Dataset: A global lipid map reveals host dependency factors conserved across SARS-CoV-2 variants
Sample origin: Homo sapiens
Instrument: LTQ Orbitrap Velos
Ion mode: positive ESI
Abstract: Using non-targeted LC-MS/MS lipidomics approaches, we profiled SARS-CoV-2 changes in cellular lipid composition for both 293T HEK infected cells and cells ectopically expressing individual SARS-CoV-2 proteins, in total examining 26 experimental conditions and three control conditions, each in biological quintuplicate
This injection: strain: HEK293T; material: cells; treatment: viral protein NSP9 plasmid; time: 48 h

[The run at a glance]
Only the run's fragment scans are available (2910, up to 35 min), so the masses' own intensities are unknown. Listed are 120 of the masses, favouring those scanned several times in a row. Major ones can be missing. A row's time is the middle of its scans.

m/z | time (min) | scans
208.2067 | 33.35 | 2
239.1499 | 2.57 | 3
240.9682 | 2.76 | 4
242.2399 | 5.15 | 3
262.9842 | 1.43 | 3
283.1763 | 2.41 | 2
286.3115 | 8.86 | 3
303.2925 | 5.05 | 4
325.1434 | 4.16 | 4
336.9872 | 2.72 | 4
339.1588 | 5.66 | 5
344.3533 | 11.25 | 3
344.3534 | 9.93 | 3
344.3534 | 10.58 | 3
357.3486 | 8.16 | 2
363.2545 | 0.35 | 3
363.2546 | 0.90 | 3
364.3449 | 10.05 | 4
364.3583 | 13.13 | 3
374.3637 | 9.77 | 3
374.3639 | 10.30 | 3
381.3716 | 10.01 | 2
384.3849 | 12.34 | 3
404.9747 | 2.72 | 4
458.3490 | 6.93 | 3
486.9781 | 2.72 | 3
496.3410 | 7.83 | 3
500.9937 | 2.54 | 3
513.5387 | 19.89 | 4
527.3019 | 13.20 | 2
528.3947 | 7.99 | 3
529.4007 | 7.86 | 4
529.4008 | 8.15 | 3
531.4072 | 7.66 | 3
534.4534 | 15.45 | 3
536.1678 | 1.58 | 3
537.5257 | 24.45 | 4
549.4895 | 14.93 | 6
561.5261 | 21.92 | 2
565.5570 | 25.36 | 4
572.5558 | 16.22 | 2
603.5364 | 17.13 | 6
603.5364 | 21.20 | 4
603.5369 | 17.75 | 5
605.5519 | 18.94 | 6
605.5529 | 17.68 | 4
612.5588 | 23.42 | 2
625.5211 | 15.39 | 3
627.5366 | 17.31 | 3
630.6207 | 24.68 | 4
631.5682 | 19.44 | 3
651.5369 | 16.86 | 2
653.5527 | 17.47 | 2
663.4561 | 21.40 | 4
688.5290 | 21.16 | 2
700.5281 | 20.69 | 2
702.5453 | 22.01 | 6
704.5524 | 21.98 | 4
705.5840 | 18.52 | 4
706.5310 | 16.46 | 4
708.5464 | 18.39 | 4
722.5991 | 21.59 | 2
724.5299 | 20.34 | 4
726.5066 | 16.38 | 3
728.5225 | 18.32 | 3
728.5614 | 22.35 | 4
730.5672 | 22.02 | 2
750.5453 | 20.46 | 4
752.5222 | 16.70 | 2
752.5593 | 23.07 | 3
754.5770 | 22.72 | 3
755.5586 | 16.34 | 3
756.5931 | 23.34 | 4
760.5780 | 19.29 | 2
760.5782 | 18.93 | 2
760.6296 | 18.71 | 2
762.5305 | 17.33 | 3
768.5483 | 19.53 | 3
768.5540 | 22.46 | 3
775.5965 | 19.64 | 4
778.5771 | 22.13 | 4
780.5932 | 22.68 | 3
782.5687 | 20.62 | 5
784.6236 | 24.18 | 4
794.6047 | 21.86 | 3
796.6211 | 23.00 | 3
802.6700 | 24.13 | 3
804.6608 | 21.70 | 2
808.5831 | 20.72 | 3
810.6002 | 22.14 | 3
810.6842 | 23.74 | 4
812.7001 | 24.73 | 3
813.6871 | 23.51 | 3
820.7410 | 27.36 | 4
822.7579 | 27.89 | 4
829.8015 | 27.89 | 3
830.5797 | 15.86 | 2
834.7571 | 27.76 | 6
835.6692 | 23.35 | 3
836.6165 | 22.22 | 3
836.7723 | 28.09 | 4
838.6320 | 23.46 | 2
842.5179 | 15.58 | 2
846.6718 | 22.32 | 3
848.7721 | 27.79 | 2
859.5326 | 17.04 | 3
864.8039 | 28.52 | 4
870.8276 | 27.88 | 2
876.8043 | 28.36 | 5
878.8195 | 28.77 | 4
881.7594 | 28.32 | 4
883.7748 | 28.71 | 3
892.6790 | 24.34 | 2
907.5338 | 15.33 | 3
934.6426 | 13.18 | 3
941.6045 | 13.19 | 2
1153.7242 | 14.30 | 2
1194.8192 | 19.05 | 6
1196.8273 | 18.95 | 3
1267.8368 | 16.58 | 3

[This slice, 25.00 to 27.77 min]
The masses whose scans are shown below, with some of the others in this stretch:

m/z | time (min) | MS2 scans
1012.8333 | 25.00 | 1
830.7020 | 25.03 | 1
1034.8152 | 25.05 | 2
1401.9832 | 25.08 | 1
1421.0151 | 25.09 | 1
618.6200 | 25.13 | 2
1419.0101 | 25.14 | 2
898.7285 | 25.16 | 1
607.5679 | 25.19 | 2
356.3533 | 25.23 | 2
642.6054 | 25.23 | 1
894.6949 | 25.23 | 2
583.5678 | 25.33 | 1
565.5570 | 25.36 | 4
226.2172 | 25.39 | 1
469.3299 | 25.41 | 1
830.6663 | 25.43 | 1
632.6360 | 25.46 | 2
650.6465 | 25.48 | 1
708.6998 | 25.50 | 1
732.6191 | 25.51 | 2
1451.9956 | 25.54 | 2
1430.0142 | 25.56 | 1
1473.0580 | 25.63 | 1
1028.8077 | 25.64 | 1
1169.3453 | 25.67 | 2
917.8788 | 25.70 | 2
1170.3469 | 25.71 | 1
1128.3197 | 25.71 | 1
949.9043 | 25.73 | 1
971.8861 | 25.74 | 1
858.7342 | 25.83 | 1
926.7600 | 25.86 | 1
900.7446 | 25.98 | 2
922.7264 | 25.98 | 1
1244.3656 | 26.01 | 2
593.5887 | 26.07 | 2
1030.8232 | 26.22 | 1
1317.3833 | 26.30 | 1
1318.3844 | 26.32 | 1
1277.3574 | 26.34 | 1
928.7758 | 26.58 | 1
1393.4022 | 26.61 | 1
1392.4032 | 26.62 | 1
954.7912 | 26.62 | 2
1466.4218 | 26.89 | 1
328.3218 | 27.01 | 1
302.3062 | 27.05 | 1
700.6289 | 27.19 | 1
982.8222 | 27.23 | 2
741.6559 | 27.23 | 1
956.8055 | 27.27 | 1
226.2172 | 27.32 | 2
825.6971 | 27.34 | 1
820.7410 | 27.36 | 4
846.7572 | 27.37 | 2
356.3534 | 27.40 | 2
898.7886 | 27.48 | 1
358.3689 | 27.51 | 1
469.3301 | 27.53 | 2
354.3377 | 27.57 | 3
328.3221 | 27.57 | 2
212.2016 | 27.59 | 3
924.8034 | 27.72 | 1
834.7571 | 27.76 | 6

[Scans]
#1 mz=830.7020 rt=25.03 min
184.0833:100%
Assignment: Composition C48H97NO7P+; not identified further. This scan alone may not settle the call.

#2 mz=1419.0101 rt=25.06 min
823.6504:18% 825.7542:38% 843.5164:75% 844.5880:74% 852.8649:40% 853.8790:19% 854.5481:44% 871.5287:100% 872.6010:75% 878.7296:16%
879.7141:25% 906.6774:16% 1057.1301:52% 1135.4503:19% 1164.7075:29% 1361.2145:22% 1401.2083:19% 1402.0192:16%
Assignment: Ion formula probably C77H146NO17P2+. Some main peaks are unassigned, so the spectrum may be mixed.

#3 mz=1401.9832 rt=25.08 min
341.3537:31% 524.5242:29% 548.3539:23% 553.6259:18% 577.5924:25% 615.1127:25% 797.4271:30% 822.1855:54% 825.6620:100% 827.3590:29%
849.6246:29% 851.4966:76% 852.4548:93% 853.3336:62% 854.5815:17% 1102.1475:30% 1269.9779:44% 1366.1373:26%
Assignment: Ion formula probably C77H143O17P2+. Another ion of the same compound would help confirm this. Some main peaks are unassigned, so the spectrum may be mixed.

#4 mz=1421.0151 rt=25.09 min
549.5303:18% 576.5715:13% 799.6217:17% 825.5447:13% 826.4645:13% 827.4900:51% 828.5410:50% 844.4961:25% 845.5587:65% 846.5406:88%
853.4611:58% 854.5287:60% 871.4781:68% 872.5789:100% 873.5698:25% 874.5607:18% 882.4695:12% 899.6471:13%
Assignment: Ion formula probably C77H146NO17P2+. What was isolated is the M+2 isotope of that ion.

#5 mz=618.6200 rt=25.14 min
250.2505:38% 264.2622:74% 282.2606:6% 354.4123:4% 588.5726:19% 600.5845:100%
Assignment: Likely the lipid Cer 41:1;O2 (C41H81NO3, [M+H-H2O]+). Estimated probability 0.71.
Peaks: 588.5726 = C39H74NO2+ (loss of C2H6); 600.5845 = C41H76O2+•

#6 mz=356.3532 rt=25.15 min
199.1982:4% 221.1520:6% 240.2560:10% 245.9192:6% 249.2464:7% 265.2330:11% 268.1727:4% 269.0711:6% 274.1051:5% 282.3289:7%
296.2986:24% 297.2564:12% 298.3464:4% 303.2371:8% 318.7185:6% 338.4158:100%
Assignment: Ion formula probably C22H46NO2+. Some main peaks are unassigned, so the spectrum may be mixed.

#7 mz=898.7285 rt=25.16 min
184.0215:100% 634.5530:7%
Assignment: Ion formula probably C52H101NO8P+.

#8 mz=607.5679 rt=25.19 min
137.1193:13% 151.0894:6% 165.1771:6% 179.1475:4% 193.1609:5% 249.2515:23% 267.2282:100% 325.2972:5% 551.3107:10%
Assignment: Composition C39H75O4+; not identified further. This scan alone may not settle the call. Some main peaks are unassigned, so the spectrum may be mixed.

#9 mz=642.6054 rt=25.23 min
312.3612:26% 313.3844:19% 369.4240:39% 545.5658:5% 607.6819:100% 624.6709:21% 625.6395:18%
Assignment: Ion formula probably C39H80NO5+. Some main peaks are unassigned, so the spectrum may be mixed.

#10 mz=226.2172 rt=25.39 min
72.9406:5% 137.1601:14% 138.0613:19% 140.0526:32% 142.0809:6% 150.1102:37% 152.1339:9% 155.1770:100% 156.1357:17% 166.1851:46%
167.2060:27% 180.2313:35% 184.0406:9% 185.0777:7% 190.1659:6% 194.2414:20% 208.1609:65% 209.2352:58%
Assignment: Ion formula probably C14H28NO+. Another ion of the same compound would help confirm this. Some main peaks are unassigned, so the spectrum may be mixed.

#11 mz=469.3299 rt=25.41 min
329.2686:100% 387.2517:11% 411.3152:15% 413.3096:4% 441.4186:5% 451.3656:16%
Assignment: Ion formula probably C28H46NaO4+. This scan alone may not settle the call.

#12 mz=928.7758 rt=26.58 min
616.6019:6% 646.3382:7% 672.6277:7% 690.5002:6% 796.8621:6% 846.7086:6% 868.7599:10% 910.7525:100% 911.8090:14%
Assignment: Ion formula probably C54H107NO8P+.

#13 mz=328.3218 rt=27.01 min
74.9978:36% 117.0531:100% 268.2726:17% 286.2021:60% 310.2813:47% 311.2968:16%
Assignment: Ion formula probably C20H42NO2+. Some main peaks are unassigned, so the spectrum may be mixed.

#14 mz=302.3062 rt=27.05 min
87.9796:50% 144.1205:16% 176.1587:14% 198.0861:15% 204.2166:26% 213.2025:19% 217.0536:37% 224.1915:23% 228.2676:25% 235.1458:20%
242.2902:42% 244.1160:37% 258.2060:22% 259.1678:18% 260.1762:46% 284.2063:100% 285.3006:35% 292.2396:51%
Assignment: Ion formula probably C18H40NO2+. Some main peaks are unassigned, so the spectrum may be mixed.

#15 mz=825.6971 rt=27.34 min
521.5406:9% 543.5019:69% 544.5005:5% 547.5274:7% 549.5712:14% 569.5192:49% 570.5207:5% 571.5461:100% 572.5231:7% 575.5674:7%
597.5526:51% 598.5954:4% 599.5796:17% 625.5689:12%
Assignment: Composition C51H94NaO6+; not identified further. This scan alone may not settle the call.

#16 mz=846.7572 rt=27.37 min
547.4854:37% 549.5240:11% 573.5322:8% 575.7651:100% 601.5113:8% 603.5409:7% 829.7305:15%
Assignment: Ion formula probably C53H100NO6+. Some main peaks are unassigned, so the spectrum may be mixed.

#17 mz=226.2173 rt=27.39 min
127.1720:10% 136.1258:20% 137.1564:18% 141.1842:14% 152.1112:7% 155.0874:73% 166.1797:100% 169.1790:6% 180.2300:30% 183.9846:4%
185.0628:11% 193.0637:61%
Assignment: Ion formula probably C14H28NO+. This scan alone may not settle the call. Some main peaks are unassigned, so the spectrum may be mixed.

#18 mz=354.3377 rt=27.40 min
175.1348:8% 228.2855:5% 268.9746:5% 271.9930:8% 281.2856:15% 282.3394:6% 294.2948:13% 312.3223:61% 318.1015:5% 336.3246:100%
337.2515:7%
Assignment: Ion formula probably C22H44NO2+.

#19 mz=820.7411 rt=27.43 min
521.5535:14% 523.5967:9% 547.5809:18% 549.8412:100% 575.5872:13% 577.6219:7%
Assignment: Composition C51H98NO6+; not identified further. This scan alone may not settle the call. Some main peaks are unassigned, so the spectrum may be mixed.

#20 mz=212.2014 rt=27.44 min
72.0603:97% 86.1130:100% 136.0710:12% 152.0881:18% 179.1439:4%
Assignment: Composition C13H26NO+; not identified further. This scan alone may not settle the call. Some main peaks are unassigned, so the spectrum may be mixed.

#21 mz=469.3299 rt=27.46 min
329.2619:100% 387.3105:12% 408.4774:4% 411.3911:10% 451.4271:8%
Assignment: Ion formula probably C28H46NaO4+. This scan alone may not settle the call. Some main peaks are unassigned, so the spectrum may be mixed.

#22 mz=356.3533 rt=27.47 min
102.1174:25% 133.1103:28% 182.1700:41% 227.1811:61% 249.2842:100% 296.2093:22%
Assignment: Ion formula probably C22H46NO2+. Some main peaks are unassigned, so the spectrum may be mixed.

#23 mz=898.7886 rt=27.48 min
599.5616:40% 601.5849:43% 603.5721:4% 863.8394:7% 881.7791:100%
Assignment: Ion formula probably C57H104NO6+.

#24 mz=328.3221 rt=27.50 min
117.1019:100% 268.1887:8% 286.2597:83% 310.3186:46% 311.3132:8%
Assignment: Ion formula probably C20H42NO2+. Some main peaks are unassigned, so the spectrum may be mixed.

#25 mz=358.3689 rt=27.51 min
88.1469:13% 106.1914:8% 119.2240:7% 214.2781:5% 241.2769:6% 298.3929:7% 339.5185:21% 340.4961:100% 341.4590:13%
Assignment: Ion formula probably C22H48NO2+. This scan alone may not settle the call.

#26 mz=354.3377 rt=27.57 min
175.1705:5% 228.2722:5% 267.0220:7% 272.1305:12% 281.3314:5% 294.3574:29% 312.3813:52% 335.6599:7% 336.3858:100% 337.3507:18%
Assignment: Ion formula probably C22H44NO2+. Some main peaks are unassigned, so the spectrum may be mixed.

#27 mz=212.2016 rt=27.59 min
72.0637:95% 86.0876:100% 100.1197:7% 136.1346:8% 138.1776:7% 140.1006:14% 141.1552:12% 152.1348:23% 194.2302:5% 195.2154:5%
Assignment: Ion formula probably C13H26NO+. Some main peaks are unassigned, so the spectrum may be mixed.

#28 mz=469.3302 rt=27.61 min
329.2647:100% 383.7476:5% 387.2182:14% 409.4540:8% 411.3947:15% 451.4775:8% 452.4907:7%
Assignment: Ion formula probably C28H46NaO4+. This scan alone may not settle the call.

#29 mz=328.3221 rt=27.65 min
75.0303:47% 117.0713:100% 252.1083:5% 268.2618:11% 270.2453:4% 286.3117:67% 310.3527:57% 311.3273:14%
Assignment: Composition C20H42NO2+; not identified further.

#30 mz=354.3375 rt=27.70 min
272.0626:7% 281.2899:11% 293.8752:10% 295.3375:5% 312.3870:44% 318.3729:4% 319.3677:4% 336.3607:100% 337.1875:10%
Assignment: Ion formula probably C22H44NO2+. This scan alone may not settle the call. Some main peaks are unassigned, so the spectrum may be mixed.

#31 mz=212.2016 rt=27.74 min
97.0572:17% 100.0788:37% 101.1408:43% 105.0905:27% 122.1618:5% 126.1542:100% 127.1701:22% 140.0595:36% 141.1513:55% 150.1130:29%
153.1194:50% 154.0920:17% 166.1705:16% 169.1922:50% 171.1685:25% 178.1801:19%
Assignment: Ion formula probably C13H26NO+. Some main peaks are unassigned, so the spectrum may be mixed.

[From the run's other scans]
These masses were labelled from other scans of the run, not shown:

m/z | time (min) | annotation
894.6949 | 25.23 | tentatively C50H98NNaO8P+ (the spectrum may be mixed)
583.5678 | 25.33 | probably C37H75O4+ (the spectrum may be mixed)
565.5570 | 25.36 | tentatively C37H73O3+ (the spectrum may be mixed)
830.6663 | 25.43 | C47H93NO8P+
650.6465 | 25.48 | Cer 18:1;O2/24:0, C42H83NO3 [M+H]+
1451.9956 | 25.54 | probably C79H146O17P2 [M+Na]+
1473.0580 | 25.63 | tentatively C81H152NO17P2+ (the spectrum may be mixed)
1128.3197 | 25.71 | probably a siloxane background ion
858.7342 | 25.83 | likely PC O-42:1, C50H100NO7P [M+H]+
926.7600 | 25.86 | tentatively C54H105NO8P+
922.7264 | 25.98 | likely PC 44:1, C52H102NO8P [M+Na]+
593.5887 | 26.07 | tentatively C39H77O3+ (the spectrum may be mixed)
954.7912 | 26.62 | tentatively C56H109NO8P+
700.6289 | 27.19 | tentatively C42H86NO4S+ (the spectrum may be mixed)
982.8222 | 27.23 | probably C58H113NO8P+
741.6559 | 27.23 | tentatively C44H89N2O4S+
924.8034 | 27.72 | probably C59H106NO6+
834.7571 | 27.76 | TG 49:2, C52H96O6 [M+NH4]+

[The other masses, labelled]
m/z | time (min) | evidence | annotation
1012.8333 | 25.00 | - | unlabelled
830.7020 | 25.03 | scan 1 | probably C48H97NO7P+
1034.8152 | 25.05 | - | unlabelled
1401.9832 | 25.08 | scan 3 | tentatively C77H143O17P2+ (the spectrum may be mixed)
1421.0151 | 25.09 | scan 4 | perhaps an isotope peak of C77H146NO17P2+
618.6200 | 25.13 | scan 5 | likely Cer 41:1;O2, C41H81NO3 [M+H-H2O]+
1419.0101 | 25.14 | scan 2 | tentatively C77H146NO17P2+ (the spectrum may be mixed)
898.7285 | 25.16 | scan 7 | tentatively C52H101NO8P+
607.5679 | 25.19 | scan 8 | probably C39H75O4+ (the spectrum may be mixed)
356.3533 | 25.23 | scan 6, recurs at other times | tentatively C22H46NO2+ (the spectrum may be mixed) (perhaps background, or a peak's tail)
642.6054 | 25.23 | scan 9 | tentatively C39H80NO5+ (the spectrum may be mixed)
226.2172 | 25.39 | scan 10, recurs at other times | tentatively C14H28NO+ (the spectrum may be mixed) (perhaps background, or a peak's tail)
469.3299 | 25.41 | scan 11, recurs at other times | tentatively C28H46NaO4+ (perhaps background, or a peak's tail)
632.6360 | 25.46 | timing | probably [M+H-H2O]+ of the molecule that gives 650.6465 (Cer 18:1;O2/24:0)
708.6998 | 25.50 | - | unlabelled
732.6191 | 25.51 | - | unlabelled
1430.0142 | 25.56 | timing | probably [M+H]+ of the molecule that gives 1451.9956 (C79H146O17P2)
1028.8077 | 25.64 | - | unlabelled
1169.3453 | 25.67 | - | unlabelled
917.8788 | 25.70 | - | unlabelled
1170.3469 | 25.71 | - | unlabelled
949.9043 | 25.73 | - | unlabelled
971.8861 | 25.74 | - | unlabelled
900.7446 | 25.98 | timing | probably [M+H]+ of the molecule that gives 922.7264 (likely PC 44:1)
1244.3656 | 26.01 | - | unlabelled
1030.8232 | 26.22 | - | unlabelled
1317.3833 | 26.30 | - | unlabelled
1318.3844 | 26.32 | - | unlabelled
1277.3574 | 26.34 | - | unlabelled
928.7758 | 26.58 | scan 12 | tentatively C54H107NO8P+
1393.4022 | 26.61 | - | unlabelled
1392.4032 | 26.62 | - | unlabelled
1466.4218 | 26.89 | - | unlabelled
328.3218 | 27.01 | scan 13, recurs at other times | tentatively C20H42NO2+ (the spectrum may be mixed) (perhaps background, or a peak's tail)
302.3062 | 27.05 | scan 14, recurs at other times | tentatively C18H40NO2+ (the spectrum may be mixed) (perhaps background, or a peak's tail)
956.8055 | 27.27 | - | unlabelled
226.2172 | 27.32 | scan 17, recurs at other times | tentatively C14H28NO+ (the spectrum may be mixed) (perhaps background, or a peak's tail)
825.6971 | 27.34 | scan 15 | probably C51H94NaO6+
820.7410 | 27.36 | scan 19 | probably C51H98NO6+ (the spectrum may be mixed)
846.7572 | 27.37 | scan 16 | tentatively C53H100NO6+ (the spectrum may be mixed)
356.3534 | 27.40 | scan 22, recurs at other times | tentatively C22H46NO2+ (the spectrum may be mixed) (perhaps background, or a peak's tail)
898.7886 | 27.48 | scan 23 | tentatively C57H104NO6+
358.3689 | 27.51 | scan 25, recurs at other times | tentatively C22H48NO2+ (perhaps background, or a peak's tail)
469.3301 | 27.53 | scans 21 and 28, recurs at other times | tentatively C28H46NaO4+ (the spectrum may be mixed) (perhaps background, or a peak's tail)
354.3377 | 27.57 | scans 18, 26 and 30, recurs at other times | tentatively C22H44NO2+ (perhaps background, or a peak's tail)
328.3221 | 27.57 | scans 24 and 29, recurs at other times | tentatively C20H42NO2+ (the spectrum may be mixed) (perhaps background, or a peak's tail)
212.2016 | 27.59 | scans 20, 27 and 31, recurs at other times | probably C13H26NO+ (the spectrum may be mixed) (perhaps background, or a peak's tail)

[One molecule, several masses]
- At 25.48 min, 2 masses probably come from one molecule, Cer 18:1;O2/24:0 (C42H83NO3): 650.6465 [M+H]+ and 632.6360 [M+H-H2O]+.
- At 25.54 min, 2 masses probably come from one molecule, C79H146O17P2: 1451.9956 [M+Na]+ and 1430.0142 [M+H]+.
- At 25.98 min, 2 masses probably come from one molecule, likely PC 44:1 (C52H102NO8P): 922.7264 [M+Na]+ and 900.7446 [M+H]+.